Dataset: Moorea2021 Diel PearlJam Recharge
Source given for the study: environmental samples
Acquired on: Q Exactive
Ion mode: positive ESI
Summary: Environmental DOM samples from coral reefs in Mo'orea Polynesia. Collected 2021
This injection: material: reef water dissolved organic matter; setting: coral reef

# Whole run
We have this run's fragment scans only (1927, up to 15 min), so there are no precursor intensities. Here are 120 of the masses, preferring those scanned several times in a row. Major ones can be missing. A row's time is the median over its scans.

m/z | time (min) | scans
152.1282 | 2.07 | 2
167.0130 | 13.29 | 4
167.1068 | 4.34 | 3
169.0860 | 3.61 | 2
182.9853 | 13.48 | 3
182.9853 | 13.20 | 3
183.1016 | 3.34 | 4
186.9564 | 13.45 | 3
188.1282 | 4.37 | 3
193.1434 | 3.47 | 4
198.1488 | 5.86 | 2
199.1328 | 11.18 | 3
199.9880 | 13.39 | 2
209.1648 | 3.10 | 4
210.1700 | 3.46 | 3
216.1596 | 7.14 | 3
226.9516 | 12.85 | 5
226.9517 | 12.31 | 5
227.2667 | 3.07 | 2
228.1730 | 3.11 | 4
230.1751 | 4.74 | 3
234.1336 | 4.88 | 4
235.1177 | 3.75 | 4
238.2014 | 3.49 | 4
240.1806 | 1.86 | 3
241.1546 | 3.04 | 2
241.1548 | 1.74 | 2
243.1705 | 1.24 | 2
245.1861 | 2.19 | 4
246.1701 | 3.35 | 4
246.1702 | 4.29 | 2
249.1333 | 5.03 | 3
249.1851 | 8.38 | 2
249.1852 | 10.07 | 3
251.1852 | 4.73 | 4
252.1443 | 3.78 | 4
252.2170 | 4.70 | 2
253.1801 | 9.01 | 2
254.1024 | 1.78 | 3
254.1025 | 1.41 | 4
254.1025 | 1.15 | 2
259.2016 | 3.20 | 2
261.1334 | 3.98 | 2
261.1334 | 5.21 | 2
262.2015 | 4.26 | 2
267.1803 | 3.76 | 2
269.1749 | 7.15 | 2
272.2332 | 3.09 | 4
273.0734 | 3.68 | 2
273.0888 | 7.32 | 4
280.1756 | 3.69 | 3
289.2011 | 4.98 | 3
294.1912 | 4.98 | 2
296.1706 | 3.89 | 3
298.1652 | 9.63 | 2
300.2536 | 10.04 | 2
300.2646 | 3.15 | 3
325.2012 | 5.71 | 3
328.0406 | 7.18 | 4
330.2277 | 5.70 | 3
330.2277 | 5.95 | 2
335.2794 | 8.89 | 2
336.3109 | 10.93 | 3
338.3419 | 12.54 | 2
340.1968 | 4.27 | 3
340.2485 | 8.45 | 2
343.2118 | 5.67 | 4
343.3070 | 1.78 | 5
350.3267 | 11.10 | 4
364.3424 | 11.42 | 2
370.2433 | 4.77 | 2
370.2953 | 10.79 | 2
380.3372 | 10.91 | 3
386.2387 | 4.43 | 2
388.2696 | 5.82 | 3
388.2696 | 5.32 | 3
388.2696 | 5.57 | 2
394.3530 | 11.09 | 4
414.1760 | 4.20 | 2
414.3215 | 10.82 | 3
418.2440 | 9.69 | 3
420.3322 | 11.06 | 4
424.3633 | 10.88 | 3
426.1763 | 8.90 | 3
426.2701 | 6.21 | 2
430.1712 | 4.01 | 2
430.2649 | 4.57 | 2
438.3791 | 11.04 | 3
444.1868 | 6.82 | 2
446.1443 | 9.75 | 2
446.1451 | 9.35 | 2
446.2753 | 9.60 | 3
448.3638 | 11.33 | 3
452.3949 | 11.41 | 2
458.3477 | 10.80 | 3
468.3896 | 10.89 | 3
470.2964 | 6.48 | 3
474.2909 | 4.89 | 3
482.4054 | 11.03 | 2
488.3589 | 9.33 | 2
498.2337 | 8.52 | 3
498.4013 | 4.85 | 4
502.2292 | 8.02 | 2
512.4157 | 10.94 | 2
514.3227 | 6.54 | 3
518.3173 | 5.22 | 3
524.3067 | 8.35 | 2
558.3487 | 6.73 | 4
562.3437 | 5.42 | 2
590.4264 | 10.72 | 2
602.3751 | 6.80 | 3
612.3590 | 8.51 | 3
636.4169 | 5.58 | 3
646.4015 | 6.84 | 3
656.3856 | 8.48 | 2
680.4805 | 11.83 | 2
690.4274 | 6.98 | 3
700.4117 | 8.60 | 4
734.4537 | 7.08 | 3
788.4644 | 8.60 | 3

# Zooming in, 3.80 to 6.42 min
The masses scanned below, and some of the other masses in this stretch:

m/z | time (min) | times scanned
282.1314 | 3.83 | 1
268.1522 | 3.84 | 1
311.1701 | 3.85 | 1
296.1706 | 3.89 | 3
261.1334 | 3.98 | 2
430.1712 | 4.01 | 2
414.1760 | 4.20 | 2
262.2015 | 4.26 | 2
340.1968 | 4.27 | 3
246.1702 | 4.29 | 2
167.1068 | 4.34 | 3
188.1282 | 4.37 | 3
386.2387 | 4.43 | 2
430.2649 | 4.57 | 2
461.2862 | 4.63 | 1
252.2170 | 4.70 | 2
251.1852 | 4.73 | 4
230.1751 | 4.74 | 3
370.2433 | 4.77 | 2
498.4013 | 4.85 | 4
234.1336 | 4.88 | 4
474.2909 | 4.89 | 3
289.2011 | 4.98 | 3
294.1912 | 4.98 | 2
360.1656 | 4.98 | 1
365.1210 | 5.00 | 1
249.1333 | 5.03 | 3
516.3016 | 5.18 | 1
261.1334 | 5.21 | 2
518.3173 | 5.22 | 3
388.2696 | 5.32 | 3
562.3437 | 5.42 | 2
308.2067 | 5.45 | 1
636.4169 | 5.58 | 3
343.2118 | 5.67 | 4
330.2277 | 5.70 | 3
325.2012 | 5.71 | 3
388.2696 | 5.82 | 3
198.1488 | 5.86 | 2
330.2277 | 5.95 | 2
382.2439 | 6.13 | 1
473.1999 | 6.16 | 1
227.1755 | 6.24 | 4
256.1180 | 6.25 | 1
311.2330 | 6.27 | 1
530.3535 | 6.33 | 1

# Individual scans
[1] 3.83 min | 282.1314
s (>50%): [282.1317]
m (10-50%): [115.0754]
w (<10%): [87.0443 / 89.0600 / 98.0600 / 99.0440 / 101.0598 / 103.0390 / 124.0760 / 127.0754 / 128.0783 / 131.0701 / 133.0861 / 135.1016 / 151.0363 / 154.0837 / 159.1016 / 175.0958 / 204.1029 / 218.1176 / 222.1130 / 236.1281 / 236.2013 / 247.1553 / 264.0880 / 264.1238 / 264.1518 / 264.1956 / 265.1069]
Ion C12H21NNaO5+, likely [M+Na]+ of C12H21NO5; structure open.
Peak formulas, by exact mass: 87.0443: C4H7O2+ | 89.0600: C4H9O2+ | 98.0600: C5H8NO+ | 99.0440: C5H7O2+ | 101.0598: C5H9O2+ | 103.0390: C4H7O3+ | 115.0754: C6H11O2+ | 124.0760: C7H10NO+ | 127.0754: C7H11O2+ | 131.0701: C6H11O3+ | 133.0861: C6H13O3+ | 135.1016: C6H15O3+ | 151.0363: C6H8NaO3+ | 154.0837: C6H13NNaO2+ | 159.1016: C8H15O3+ | 175.0958: C8H15O4+ | 204.1029: C12H14NO2+ | 222.1130: C12H16NO3+ | 282.1317: C12H21NNaO5+ precursor

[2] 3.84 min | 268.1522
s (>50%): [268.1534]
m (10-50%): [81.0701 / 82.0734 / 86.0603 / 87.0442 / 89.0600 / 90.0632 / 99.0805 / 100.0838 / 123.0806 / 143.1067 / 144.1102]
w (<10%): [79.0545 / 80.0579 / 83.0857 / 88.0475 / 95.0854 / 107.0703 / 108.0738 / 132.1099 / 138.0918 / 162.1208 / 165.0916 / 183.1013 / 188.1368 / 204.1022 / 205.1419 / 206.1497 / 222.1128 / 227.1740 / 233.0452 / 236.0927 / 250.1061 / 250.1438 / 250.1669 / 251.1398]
Ion C12H23NNaO4+, likely [M+Na]+ of C12H23NO4; structure open. Another ion of the same compound would help confirm this.
Peak formulas, by exact mass: 79.0545: C6H7+ | 81.0701: C6H9+ | 83.0857: C6H11+ | 86.0603: C4H8NO+ | 87.0442: C4H7O2+ | 89.0600: C4H9O2+ | 95.0854: C7H11+ | 99.0805: C6H11O+ | 107.0703: C4H11O3+ | 123.0806: C8H11O+ | 138.0918: C8H12NO+ | 143.1067: C8H15O2+ | 165.0916: C10H13O2+ | 183.1013: C10H15O3+ | 268.1534: C12H23NNaO4+ precursor

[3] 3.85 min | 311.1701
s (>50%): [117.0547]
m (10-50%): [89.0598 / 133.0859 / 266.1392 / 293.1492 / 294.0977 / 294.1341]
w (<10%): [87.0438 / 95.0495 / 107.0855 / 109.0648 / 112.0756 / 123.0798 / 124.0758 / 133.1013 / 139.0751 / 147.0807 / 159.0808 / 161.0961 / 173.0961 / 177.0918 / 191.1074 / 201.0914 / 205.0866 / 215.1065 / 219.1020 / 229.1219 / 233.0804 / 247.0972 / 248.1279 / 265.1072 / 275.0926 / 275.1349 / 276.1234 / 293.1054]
Tentatively COC(=O)COCCOCCOCCOCCOCCO or a related isomer (C13H26O8, [M+H]+).
Chance of each structure for C13H26O8 [M+H]+: 0.20 COC(=O)COCCOCCOCCOCCOCCO | 0.80 other
Peak formulas, by exact mass: 87.0438: C4H7O2+ | 89.0598: C4H9O2+ | 95.0495: C6H7O+ | 107.0855: C8H11+ | 109.0648: C7H9O+ | 117.0547: C5H9O3+ | 123.0798: C8H11O+ | 133.0859: C6H13O3+ | 133.1013: C10H13+ | 139.0751: C8H11O2+ | 147.0807: C10H11O+ | 159.0808: C11H11O+ | 161.0961: C11H13O+ | 177.0918: C11H13O2+ | 191.1074: C12H15O2+

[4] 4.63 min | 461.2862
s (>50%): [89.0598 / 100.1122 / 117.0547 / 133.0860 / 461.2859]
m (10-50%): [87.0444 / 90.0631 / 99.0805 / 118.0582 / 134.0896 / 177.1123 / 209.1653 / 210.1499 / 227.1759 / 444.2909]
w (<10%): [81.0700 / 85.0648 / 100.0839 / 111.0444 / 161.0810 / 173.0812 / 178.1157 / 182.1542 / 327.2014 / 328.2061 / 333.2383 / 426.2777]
By mass alone: 133.0860 C6H13O3+, 117.0547 C5H9O3+, 111.0444 C6H7O2+, 100.1122 C6H14N+, 99.0805 C6H11O+, 89.0598 C4H9O2+, 87.0444 C4H7O2+, 81.0700 C6H9+. Possible markers: 133.0860 (polyethylene glycol unit), 89.0598 (polyethylene glycol unit). Formula candidates: C22H41N2O8+, score 0.19.

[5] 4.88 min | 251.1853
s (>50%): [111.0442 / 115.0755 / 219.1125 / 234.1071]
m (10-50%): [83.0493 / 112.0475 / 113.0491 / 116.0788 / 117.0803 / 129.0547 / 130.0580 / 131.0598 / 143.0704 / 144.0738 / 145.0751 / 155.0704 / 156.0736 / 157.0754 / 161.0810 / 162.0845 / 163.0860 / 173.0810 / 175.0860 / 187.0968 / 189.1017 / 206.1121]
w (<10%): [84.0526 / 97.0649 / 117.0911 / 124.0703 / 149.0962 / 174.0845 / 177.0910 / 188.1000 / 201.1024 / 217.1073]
Ion formula C12H27O5+; adduct and structure open. This scan alone may not settle the call. Some main peaks are unassigned, so the spectrum may be mixed.

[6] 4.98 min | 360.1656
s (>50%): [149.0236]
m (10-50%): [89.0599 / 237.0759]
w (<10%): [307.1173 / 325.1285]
Tentatively bis[2-(2-hydroxyethoxy)ethyl] benzene-1,2-dicarboxylate, O=C(OCCOCCO)c1ccccc1C(=O)OCCOCCO or a related isomer (C16H22O8, [M+NH4]+). Likely class: Benzene and substituted derivatives.
Chance of each structure for C16H22O8 [M+NH4]+: 0.16 bis[2-(2-hydroxyethoxy)ethyl] benzene-1,2-dicarboxylate, O=C(OCCOCCO)c1ccccc1C(=O)OCCOCCO | 0.84 other
Peak formulas, by exact mass: 89.0599: C4H9O2+ | 149.0236: C8H5O3+ | 307.1173: C16H19O6+ | 325.1285: C16H21O7+

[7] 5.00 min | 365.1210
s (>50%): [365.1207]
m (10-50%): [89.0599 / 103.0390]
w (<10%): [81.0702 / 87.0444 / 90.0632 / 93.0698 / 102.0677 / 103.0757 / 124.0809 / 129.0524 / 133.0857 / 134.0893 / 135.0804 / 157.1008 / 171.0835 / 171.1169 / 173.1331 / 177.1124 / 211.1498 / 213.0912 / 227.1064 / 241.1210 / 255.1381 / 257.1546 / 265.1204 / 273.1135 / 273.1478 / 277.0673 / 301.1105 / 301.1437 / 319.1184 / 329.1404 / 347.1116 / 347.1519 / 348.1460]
Comes out with scan 6, and the two masses fit one molecule, C16H22O8, as [M+NH4]+ there and [M+Na]+ here. That would make the ion C16H22NaO8+.
Peak formulas, by exact mass: 81.0702: C6H9+ | 87.0444: C4H7O2+ | 89.0599: C4H9O2+ | 93.0698: C7H9+ | 103.0390: C4H7O3+ | 103.0757: C5H11O2+ | 129.0524: C4H10NaO3+ | 133.0857: C6H13O3+ | 135.0804: C9H11O+ | 157.1008: C12H13+ | 171.1169: C13H15+ | 173.1331: C13H17+ | 177.1124: C8H17O4+ | 213.0912: C14H13O2+ | 227.1064: C15H15O2+ | 241.1210: C14H18NaO2+ | 273.1135: C16H17O4+ | 277.0673: C12H14NaO6+ | 347.1116: C16H20NaO7+ | 365.1207: C16H22NaO8+ precursor

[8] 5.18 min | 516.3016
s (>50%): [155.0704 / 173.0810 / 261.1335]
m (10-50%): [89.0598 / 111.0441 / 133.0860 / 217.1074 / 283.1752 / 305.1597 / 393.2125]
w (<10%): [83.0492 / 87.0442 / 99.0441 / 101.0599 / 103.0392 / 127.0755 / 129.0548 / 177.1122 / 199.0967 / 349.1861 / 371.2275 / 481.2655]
Ion C22H46NO12+, likely [M+NH4]+ of C22H42O12; structure open.
Peak formulas, by exact mass: 83.0492: C5H7O+ | 87.0442: C4H7O2+ | 89.0598: C4H9O2+ | 99.0441: C5H7O2+ | 101.0599: C5H9O2+ | 103.0392: C4H7O3+ | 111.0441: C6H7O2+ | 127.0755: C7H11O2+ | 129.0548: C6H9O3+ | 133.0860: C6H13O3+ | 155.0704: C8H11O3+ | 173.0810: C8H13O4+ | 177.1122: C8H17O4+ | 199.0967: C10H15O4+ | 217.1074: C10H17O5+ | 261.1335: C12H21O6+ | 283.1752: C12H27O7+ | 371.2275: C16H35O9+ | 481.2655: C22H41O11+

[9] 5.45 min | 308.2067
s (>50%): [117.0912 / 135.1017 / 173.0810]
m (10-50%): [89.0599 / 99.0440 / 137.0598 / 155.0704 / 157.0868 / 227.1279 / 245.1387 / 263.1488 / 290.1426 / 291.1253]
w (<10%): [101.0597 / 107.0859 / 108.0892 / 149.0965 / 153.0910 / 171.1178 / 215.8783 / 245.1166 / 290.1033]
Ion formula probably C14H30NO6+. Another ion of the same compound would help confirm this.
Peak formulas, by exact mass: 89.0599: C4H9O2+ | 99.0440: C5H7O2+ | 101.0597: C5H9O2+ | 107.0859: C8H11+ | 117.0912: C6H13O2+ | 135.1017: C6H15O3+ | 137.0598: C8H9O2+ | 149.0965: C10H13O+ | 153.0910: C9H13O2+ | 155.0704: C8H11O3+ | 157.0868: C8H13O3+ | 227.1279: C12H19O4+ | 245.1387: C12H21O5+ | 263.1488: C12H23O6+

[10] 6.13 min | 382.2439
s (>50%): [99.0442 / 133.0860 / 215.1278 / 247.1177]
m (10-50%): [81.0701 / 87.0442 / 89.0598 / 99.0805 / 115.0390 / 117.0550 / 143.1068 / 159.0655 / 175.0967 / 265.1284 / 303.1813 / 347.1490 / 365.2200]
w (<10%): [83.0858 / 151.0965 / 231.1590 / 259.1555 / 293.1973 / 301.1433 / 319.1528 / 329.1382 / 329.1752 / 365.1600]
Ion C17H36NO8+, likely [M+NH4]+ of C17H32O8; structure open.
Peak formulas, by exact mass: 81.0701: C6H9+ | 83.0858: C6H11+ | 87.0442: C4H7O2+ | 89.0598: C4H9O2+ | 99.0442: C5H7O2+ | 99.0805: C6H11O+ | 115.0390: C5H7O3+ | 117.0550: C5H9O3+ | 133.0860: C6H13O3+ | 143.1068: C8H15O2+ | 151.0965: C6H15O4+ | 159.0655: C7H11O4+ | 175.0967: C8H15O4+ | 231.1590: C12H23O4+ | 265.1284: C11H21O7+ | 293.1973: C14H29O6+ | 303.1813: C15H27O6+

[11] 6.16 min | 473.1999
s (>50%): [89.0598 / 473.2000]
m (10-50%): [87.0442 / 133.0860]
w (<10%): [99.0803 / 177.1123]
Ion C20H34NaO11+, likely [M+Na]+ of C20H34O11; structure open. Another ion of the same compound would help confirm this.
Peak formulas, by exact mass: 87.0442: C4H7O2+ | 89.0598: C4H9O2+ | 99.0803: C6H11O+ | 133.0860: C6H13O3+ | 177.1123: C8H17O4+ | 473.2000: C20H34NaO11+ precursor

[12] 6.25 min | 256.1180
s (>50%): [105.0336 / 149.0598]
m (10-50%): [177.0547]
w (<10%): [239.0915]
Ion formula C12H18NO5+; adduct and structure open. Likely class: Benzene and substituted derivatives.
Peak formulas, by exact mass: 105.0336: C7H5O+ | 149.0598: C9H9O2+ | 177.0547: C10H9O3+ | 239.0915: C12H15O5+

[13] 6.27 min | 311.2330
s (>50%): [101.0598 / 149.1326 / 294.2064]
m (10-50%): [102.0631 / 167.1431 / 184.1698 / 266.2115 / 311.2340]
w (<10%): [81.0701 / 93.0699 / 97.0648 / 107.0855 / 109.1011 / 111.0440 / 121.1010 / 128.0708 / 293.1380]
Ion formula probably C17H31N2O3+.
Peak formulas, by exact mass: 81.0701: C6H9+ | 93.0699: C7H9+ | 97.0648: C6H9O+ | 101.0598: C5H9O2+ | 107.0855: C8H11+ | 109.1011: C8H13+ | 111.0440: C6H7O2+ | 121.1010: C9H13+ | 128.0708: C6H10NO2+ | 149.1326: C11H17+ | 167.1431: C11H19O+ | 184.1698: C11H22NO+ | 266.2115: C16H28NO2+ | 294.2064: C17H28NO3+ | 311.2340: C17H31N2O3+ precursor

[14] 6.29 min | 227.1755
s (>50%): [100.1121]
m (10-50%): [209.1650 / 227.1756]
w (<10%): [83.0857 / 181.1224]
Ion formula C12H23N2O2+; adduct and structure open.
Peak formulas, by exact mass: 83.0857: C6H11+ | 100.1121: C6H14N+ | 181.1224: C11H17O2+ | 209.1650: C12H21N2O+ | 227.1756: C12H23N2O2+ precursor

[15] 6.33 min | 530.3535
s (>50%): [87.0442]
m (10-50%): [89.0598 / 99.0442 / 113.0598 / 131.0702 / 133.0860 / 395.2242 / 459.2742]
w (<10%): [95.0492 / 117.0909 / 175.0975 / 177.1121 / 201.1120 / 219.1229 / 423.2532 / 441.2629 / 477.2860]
Ion C24H52NO11+, likely [M+NH4]+ of C24H48O11; structure open.
Peak formulas, by exact mass: 87.0442: C4H7O2+ | 89.0598: C4H9O2+ | 95.0492: C6H7O+ | 99.0442: C5H7O2+ | 113.0598: C6H9O2+ | 117.0909: C6H13O2+ | 131.0702: C6H11O3+ | 133.0860: C6H13O3+ | 175.0975: C8H15O4+ | 177.1121: C8H17O4+ | 201.1120: C10H17O4+ | 219.1229: C10H19O5+

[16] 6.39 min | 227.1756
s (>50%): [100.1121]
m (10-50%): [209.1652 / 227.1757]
Ion formula C12H23N2O2+; adduct and structure open.
Peak formulas, by exact mass: 100.1121: C6H14N+ | 209.1652: C12H21N2O+ | 227.1757: C12H23N2O2+ precursor

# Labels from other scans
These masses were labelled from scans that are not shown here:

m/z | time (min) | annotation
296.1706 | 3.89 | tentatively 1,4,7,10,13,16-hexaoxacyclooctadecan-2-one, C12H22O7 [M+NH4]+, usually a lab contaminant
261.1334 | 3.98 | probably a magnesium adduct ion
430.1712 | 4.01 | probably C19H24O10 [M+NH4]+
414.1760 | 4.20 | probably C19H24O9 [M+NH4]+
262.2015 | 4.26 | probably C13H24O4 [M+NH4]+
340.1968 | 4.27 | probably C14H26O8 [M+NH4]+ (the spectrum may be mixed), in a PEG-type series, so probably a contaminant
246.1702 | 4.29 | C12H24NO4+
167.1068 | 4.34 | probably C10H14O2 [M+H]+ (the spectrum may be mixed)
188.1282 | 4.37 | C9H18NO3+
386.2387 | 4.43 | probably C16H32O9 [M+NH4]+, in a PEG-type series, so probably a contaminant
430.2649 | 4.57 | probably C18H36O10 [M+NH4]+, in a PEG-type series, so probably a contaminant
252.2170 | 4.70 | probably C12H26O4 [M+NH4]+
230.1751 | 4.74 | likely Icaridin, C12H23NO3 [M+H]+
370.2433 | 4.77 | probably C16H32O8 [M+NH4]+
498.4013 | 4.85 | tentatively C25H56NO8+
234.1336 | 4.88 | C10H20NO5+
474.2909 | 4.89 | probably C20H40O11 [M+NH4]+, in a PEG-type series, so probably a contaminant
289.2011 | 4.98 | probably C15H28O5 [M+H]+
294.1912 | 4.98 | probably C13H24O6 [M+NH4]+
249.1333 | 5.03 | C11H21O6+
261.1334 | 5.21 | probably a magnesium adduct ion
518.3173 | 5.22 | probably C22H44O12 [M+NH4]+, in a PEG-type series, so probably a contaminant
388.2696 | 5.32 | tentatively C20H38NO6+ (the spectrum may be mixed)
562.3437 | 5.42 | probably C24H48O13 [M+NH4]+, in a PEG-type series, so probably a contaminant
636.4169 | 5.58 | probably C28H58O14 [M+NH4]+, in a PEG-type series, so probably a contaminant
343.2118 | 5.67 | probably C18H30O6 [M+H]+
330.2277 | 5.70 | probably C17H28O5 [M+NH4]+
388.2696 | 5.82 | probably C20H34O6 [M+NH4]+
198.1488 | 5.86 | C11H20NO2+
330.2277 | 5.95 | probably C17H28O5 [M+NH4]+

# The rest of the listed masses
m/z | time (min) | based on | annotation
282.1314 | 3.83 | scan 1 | probably C12H21NO5 [M+Na]+
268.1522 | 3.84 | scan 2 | probably C12H23NO4 [M+Na]+
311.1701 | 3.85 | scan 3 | tentatively COC(=O)COCCOCCOCCOCCOCCO or an isomer, C13H26O8 [M+H]+, usually a lab contaminant
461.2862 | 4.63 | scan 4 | unassigned
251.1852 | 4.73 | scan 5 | probably C12H27O5+ (the spectrum may be mixed)
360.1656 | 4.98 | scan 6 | tentatively bis[2-(2-hydroxyethoxy)ethyl] benzene-1,2-dicarboxylate or an isomer, C16H22O8 [M+NH4]+, usually a lab contaminant
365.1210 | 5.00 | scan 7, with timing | probably [M+Na]+ of the molecule that gives 360.1656 (C16H22O8), usually a lab contaminant
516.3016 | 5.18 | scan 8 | probably C22H42O12 [M+NH4]+
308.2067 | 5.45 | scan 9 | tentatively C14H30NO6+
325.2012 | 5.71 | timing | probably [M+H-H2O]+ of the molecule that gives 343.2118 (C18H30O6)
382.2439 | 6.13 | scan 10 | probably C17H32O8 [M+NH4]+, in a PEG-type series, so probably a contaminant
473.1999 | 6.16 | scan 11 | probably C20H34O11 [M+Na]+
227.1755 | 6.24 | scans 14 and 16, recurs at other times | C12H23N2O2+ (perhaps background, or a peak's tail)
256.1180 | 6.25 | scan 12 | C12H18NO5+
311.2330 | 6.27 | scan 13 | tentatively C17H31N2O3+
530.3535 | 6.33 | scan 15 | probably C24H48O11 [M+NH4]+, in a PEG-type series, so probably a contaminant

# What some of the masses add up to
- At 4.98 min, 2 masses probably come from one molecule, tentatively bis[2-(2-hydroxyethoxy)ethyl] benzene-1,2-dicarboxylate or an isomer (C16H22O8), usually a lab contaminant: 360.1656 [M+NH4]+ and 365.1210 [M+Na]+.
- At 5.67 min, 2 masses probably come from one molecule, C18H30O6: 343.2118 [M+H]+ and 325.2012 [M+H-H2O]+.